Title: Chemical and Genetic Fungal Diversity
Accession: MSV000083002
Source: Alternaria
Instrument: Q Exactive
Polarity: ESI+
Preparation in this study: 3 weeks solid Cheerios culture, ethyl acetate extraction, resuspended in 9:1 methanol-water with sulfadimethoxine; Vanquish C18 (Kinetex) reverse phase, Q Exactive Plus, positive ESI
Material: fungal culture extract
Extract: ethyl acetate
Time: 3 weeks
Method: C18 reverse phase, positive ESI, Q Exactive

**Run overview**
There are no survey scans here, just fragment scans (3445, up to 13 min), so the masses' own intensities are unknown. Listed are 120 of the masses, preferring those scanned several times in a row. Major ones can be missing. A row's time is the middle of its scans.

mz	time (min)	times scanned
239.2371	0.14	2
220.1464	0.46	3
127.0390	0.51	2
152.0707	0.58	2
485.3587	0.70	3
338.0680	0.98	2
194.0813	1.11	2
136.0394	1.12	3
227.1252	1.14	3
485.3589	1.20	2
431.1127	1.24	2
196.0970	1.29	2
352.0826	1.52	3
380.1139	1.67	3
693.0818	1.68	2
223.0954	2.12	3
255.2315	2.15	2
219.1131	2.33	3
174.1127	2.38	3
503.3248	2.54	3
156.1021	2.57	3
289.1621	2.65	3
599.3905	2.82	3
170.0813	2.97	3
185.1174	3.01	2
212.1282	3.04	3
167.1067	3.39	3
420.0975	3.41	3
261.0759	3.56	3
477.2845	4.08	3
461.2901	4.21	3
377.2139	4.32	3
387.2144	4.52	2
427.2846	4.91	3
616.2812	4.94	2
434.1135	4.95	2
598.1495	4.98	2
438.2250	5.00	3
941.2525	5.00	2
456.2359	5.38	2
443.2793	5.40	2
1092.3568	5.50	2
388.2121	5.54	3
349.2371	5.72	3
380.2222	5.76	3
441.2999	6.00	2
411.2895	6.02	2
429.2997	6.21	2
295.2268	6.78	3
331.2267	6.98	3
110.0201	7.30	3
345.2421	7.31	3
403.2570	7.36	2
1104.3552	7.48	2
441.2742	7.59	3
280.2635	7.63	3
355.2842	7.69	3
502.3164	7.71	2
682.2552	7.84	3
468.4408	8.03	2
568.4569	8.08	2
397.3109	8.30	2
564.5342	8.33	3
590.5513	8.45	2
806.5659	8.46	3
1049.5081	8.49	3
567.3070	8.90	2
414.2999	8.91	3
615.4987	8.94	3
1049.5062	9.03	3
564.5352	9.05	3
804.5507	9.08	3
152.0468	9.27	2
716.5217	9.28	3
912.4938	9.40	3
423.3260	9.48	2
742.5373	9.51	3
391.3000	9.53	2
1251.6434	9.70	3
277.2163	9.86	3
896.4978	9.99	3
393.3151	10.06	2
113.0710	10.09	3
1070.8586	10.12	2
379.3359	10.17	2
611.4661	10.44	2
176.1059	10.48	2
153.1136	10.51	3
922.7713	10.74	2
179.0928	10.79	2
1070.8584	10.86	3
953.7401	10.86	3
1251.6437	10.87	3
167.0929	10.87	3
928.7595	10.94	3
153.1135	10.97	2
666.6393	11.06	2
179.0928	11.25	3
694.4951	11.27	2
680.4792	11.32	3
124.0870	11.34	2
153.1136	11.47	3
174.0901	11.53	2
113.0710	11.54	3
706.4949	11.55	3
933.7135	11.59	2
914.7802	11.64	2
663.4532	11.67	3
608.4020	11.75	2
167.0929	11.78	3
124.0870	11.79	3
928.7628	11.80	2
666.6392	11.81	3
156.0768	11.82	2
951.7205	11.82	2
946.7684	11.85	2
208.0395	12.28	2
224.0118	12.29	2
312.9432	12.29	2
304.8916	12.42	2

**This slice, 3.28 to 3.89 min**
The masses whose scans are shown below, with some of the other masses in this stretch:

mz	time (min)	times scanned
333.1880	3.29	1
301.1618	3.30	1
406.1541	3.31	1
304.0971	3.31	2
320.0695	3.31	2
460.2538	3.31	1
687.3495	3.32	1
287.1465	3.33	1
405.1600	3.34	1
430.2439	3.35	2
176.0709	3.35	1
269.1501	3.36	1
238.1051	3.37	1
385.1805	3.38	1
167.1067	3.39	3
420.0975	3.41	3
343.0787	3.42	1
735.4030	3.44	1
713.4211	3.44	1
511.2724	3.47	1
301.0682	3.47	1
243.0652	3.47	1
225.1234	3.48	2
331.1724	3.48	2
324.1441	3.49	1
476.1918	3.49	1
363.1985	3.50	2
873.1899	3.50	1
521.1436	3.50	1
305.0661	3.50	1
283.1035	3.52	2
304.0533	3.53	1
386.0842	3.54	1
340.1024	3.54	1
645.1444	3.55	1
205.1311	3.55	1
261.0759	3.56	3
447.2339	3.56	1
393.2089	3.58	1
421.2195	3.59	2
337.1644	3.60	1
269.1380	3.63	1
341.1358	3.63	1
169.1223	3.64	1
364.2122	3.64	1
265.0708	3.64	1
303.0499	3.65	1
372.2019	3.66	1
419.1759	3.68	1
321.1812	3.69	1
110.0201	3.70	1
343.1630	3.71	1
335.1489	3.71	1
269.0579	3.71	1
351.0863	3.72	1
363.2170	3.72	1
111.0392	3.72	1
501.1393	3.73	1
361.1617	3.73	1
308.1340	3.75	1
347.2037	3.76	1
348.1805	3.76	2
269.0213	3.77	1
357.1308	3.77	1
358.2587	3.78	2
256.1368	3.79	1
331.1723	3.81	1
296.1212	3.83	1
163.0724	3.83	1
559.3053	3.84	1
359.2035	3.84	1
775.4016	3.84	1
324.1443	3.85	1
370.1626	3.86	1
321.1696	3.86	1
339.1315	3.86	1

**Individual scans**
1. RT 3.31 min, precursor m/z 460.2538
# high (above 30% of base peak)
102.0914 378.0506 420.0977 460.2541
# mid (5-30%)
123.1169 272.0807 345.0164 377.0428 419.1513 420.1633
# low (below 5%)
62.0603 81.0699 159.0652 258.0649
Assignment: Best ion formula, uncertain: C22H38NO9+. A better scan would help confirm this. Some main peaks are unassigned, so the spectrum may be mixed.

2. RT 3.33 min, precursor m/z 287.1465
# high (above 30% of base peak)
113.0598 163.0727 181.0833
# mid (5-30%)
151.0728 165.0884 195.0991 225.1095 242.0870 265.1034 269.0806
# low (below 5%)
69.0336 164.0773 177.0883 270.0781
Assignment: Unknown.

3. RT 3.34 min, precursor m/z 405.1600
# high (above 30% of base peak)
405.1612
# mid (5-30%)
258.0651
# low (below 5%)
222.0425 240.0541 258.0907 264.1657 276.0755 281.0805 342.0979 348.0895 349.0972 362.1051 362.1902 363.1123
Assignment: Mass differences fit C3H6 to 363.1123, C4H8 to 349.0972.

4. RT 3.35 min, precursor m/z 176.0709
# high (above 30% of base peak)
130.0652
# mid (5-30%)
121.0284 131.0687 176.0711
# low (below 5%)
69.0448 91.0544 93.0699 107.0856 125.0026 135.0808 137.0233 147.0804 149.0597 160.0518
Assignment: [M+H]+ of C10H9NO2, probably Indole-3-acetic acid, O=C(O)Cc1c[nH]c2ccccc12. Estimated probability 0.75.
Ranked candidates for C10H9NO2 [M+H]+:
  Indole-3-acetic acid, O=C(O)Cc1c[nH]c2ccccc12 0.75
  something else 0.25

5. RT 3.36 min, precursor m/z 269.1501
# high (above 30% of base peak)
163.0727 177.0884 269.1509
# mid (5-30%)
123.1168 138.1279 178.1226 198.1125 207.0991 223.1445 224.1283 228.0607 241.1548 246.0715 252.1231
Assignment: Best ion formula, uncertain: C13H21N2O4+. A better scan would help confirm this.

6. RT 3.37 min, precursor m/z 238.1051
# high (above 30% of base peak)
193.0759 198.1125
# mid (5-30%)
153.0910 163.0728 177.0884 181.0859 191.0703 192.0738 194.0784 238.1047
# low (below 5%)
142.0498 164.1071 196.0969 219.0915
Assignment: Best ion formula, uncertain: C10H17NNaO4+. Another ion of the same compound would help confirm this. Estimated probability 0.70.

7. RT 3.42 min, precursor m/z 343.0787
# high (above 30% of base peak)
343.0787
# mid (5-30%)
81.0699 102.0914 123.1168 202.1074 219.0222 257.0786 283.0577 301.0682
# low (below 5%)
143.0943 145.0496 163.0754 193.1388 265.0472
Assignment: Formula candidates: C14H19N2O4S2+ 0.11. Mass differences fit C2H2O to 301.0682, C2H4O2 to 283.0577, C3H2O3 to 257.0786. By mass alone: 145.0496 C6H9O4+, 123.1168 C9H15+, 102.0914 C5H12NO+, 81.0699 C6H9+.

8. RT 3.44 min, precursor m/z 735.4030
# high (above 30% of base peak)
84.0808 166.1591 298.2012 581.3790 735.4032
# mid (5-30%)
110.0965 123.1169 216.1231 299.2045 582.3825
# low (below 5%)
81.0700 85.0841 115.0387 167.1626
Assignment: By mass alone: 166.1591 C11H20N+, 123.1169 C9H15+, 110.0965 C7H12N+, 84.0808 C5H10N+.

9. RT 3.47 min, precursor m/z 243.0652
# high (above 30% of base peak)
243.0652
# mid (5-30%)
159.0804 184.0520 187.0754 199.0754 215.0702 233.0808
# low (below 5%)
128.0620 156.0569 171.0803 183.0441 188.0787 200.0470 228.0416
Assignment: Ion C14H11O4+, likely [M+H]+ of C14H10O4; structure open. Estimated probability 0.89.

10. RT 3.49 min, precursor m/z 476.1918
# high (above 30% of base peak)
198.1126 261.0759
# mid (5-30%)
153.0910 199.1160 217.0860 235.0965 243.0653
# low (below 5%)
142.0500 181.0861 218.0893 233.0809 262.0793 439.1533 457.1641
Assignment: Best ion formula, uncertain: C24H30NO9+. Estimated probability 0.56.

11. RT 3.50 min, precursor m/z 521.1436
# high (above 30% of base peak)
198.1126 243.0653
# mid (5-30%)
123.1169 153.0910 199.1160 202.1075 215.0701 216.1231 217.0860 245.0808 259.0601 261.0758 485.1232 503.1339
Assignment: Best ion formula, uncertain: C28H25O10+. A better scan would help confirm this. Some main peaks are unassigned, so the spectrum may be mixed.

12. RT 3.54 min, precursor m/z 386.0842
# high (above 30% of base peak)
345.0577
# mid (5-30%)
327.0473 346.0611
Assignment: Best ion formula, uncertain: C17H17NNaO8+. Another ion of the same compound would help confirm this. Estimated probability 0.78.

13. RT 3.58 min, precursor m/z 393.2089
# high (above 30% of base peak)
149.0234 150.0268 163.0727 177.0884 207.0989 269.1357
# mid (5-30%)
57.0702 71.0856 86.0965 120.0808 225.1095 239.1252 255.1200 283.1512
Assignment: Tentatively COCOCN(CO)c1nc(N(CO)COC)nc(N(COC)COC)n1 or a related isomer (C14H28N6O7, [M+H]+). Estimated probability 0.51.
Ranked candidates for C14H28N6O7 [M+H]+:
  COCOCN(CO)c1nc(N(CO)COC)nc(N(COC)COC)n1 0.33
  something else 0.67

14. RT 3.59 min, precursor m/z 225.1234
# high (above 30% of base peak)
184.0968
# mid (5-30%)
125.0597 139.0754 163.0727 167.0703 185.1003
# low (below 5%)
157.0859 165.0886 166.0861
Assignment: Best ion formula, uncertain: C11H17N2O3+. Estimated probability 0.51.

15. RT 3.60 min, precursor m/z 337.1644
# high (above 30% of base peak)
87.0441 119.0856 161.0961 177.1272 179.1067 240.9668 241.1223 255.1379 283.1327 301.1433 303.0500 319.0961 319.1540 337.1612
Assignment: Mass differences fit H2O to 319.1540, 2 H2O to 301.1433, 3 H2O to 283.1327. By mass alone: 119.0856 C9H11+, 87.0441 C4H7O2+.

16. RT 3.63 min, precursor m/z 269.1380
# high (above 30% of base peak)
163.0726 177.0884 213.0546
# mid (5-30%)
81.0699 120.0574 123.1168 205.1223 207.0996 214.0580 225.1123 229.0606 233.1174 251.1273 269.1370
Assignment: The ion is C14H21O5+. A better scan would help confirm this. Some main peaks are unassigned, so the spectrum may be mixed.

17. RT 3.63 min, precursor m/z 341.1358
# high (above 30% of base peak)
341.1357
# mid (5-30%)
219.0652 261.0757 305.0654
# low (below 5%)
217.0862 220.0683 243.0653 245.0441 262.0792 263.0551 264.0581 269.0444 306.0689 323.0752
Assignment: Best ion formula, uncertain: C18H22NaO5+. A better scan would help confirm this. Estimated probability 0.70.

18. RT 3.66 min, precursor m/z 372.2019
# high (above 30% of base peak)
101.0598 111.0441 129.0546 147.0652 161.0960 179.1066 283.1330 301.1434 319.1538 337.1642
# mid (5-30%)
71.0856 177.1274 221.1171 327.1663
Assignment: Ion C18H30NO7+, likely [M+NH4]+ of C18H26O7; structure open. Estimated probability 0.90.

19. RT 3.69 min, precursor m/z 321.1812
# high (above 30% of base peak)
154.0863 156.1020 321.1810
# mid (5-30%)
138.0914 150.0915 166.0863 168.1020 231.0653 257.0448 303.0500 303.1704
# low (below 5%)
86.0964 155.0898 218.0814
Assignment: Formula candidates: C17H25N2O4+ 0.89. Top candidate: [M+H]+ of C17H24N2O4. Mass differences fit H2O to 303.1704. By mass alone: 168.1020 C9H14NO2+, 156.1020 C8H14NO2+, 154.0863 C8H12NO2+, 150.0915 C9H12NO+, 138.0914 C8H12NO+.

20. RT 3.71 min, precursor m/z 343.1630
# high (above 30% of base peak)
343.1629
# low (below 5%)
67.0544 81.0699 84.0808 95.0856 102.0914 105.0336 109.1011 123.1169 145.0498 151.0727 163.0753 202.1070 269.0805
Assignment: By mass alone: 123.1169 C9H15+, 109.1011 C8H13+, 102.0914 C5H12NO+, 95.0856 C7H11+, 81.0699 C6H9+.

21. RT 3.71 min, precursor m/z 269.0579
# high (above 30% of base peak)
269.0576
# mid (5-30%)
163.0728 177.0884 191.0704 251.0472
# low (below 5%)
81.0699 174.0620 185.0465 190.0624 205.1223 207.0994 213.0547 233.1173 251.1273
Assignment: The ion is C13H14ClO4+. A better scan would help confirm this.

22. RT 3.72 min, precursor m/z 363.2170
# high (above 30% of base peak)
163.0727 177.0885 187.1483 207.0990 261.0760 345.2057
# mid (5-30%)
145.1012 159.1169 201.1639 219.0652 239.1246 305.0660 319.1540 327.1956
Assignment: Best ion formula, uncertain: C21H31O5+.

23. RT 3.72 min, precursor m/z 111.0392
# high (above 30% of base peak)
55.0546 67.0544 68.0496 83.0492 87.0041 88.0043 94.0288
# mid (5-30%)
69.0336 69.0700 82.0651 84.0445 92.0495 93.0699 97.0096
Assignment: No confident match or formula.

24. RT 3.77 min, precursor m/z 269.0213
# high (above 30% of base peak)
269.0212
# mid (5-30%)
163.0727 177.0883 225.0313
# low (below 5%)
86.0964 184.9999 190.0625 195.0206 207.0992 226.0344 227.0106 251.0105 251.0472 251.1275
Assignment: Best ion formula, uncertain: C12H10ClO5+. Estimated probability 0.59.

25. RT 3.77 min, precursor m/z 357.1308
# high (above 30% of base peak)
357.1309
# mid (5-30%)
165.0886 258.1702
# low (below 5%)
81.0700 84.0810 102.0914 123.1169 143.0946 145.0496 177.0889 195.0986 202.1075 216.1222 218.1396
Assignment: By mass alone: 145.0496 C6H9O4+, 123.1169 C9H15+, 102.0914 C5H12NO+, 84.0810 C5H10N+, 81.0700 C6H9+.

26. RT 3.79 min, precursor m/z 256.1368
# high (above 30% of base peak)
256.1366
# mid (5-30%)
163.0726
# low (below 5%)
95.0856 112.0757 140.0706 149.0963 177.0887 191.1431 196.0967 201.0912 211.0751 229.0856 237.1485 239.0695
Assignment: By mass alone: 149.0963 C10H13O+, 140.0706 C7H10NO2+, 112.0757 C6H10NO+, 95.0856 C7H11+.

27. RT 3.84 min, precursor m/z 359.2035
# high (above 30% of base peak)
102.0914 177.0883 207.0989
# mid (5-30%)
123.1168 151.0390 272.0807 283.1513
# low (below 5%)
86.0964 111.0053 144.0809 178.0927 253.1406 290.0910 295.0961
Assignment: Best ion formula, uncertain: C14H27N6O5+. Estimated probability 0.90.

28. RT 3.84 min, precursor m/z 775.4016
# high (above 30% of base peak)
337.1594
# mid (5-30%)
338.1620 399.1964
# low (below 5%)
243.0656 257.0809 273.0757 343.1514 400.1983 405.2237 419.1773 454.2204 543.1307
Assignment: [2M+Na]+ of C14H28N6O6, probably COCN(CO)c1nc(N(COC)COC)nc(N(COC)COC)n1. Another ion of the same compound would help confirm this. Estimated probability 0.80.

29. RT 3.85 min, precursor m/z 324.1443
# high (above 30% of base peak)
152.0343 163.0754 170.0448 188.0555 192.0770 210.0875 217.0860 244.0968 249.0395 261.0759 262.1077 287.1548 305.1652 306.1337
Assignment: Ion C16H22NO6+, likely [M+H]+ of C16H21NO6; structure open. Estimated probability 0.82.

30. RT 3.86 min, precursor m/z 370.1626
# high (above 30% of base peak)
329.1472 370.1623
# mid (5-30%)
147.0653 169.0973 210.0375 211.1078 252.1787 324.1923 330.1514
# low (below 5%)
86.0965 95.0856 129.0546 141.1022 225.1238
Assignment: Best ion formula, uncertain: C19H25NNaO5+. A better scan would help confirm this.

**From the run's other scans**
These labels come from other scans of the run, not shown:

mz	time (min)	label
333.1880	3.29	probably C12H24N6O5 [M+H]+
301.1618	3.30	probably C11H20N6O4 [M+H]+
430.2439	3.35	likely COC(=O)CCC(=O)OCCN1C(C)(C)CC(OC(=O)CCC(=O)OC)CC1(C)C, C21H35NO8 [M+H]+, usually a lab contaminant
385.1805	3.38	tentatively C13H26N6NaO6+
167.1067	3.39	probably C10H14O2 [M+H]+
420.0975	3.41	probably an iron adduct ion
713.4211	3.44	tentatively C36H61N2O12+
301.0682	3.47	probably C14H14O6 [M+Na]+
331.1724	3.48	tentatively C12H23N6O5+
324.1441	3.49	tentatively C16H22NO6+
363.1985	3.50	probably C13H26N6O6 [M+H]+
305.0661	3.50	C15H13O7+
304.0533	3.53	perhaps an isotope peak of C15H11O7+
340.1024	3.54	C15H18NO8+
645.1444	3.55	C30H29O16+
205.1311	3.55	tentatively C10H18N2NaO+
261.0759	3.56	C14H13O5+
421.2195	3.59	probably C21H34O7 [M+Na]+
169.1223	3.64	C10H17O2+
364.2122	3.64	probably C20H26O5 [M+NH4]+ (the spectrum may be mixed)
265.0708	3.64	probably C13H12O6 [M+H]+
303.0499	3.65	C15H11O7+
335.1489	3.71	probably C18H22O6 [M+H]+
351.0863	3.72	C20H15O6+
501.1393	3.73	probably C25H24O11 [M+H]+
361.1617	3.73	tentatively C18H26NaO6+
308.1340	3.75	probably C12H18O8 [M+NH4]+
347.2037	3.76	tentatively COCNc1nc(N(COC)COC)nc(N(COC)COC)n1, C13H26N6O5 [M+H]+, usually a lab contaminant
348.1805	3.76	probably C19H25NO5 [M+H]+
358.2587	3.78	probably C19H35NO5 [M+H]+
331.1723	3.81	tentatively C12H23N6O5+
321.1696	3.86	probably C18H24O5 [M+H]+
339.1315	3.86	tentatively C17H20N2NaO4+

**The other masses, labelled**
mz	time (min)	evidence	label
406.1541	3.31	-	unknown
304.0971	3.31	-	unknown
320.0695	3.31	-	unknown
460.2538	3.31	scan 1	tentatively C22H38NO9+ (the spectrum may be mixed)
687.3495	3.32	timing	probably [2M+Na]+ of the molecule that gives 333.1880 (C12H24N6O5)
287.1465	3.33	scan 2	unknown
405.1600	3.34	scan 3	unknown
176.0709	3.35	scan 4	likely Indole-3-acetic acid, C10H9NO2 [M+H]+
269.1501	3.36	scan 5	tentatively C13H21N2O4+
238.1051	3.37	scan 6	tentatively C10H17NNaO4+
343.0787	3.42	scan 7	unknown
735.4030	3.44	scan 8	unknown
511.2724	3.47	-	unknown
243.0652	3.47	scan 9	probably C14H10O4 [M+H]+
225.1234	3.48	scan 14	tentatively C11H17N2O3+
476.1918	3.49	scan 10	tentatively C24H30NO9+
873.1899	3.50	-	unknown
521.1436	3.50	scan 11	tentatively C28H25O10+ (the spectrum may be mixed)
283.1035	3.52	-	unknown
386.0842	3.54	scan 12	tentatively C17H17NNaO8+
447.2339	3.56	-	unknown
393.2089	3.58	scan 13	tentatively COCOCN(CO)c1nc(N(CO)COC)nc(N(COC)COC)n1 or an isomer, C14H28N6O7 [M+H]+, usually a lab contaminant
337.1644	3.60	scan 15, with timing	probably [M+H-H2O]+ of the molecule that gives 372.2019 (C18H26O7)
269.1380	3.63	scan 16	probably C14H21O5+ (the spectrum may be mixed)
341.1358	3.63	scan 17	tentatively C18H22NaO5+
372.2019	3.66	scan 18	probably C18H26O7 [M+NH4]+
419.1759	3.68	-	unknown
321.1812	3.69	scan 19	unknown
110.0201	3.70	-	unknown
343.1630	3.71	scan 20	unknown
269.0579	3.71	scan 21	probably C13H14ClO4+
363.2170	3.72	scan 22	tentatively C21H31O5+
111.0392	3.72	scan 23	unknown
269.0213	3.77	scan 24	tentatively C12H10ClO5+
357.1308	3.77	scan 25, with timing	probably [M+Na]+ of the molecule that gives 335.1489 (C18H22O6)
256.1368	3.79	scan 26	unknown
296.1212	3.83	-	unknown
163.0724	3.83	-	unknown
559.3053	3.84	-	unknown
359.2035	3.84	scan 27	tentatively C14H27N6O5+
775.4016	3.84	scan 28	likely COCN(CO)c1nc(N(COC)COC)nc(N(COC)COC)n1, C14H28N6O6 [2M+Na]+, usually a lab contaminant
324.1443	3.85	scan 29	probably C16H21NO6 [M+H]+
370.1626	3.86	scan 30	tentatively C19H25NNaO5+

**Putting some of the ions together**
- At 3.29 min, 2 masses probably come from one molecule, C12H24N6O5: 333.1880 [M+H]+ and 687.3495 [2M+Na]+.
- At 3.66 min, 2 masses probably come from one molecule, C18H26O7: 372.2019 [M+NH4]+ and 337.1644 [M+H-H2O]+.
- At 3.71 min, 2 masses probably come from one molecule, C18H22O6: 335.1489 [M+H]+ and 357.1308 [M+Na]+.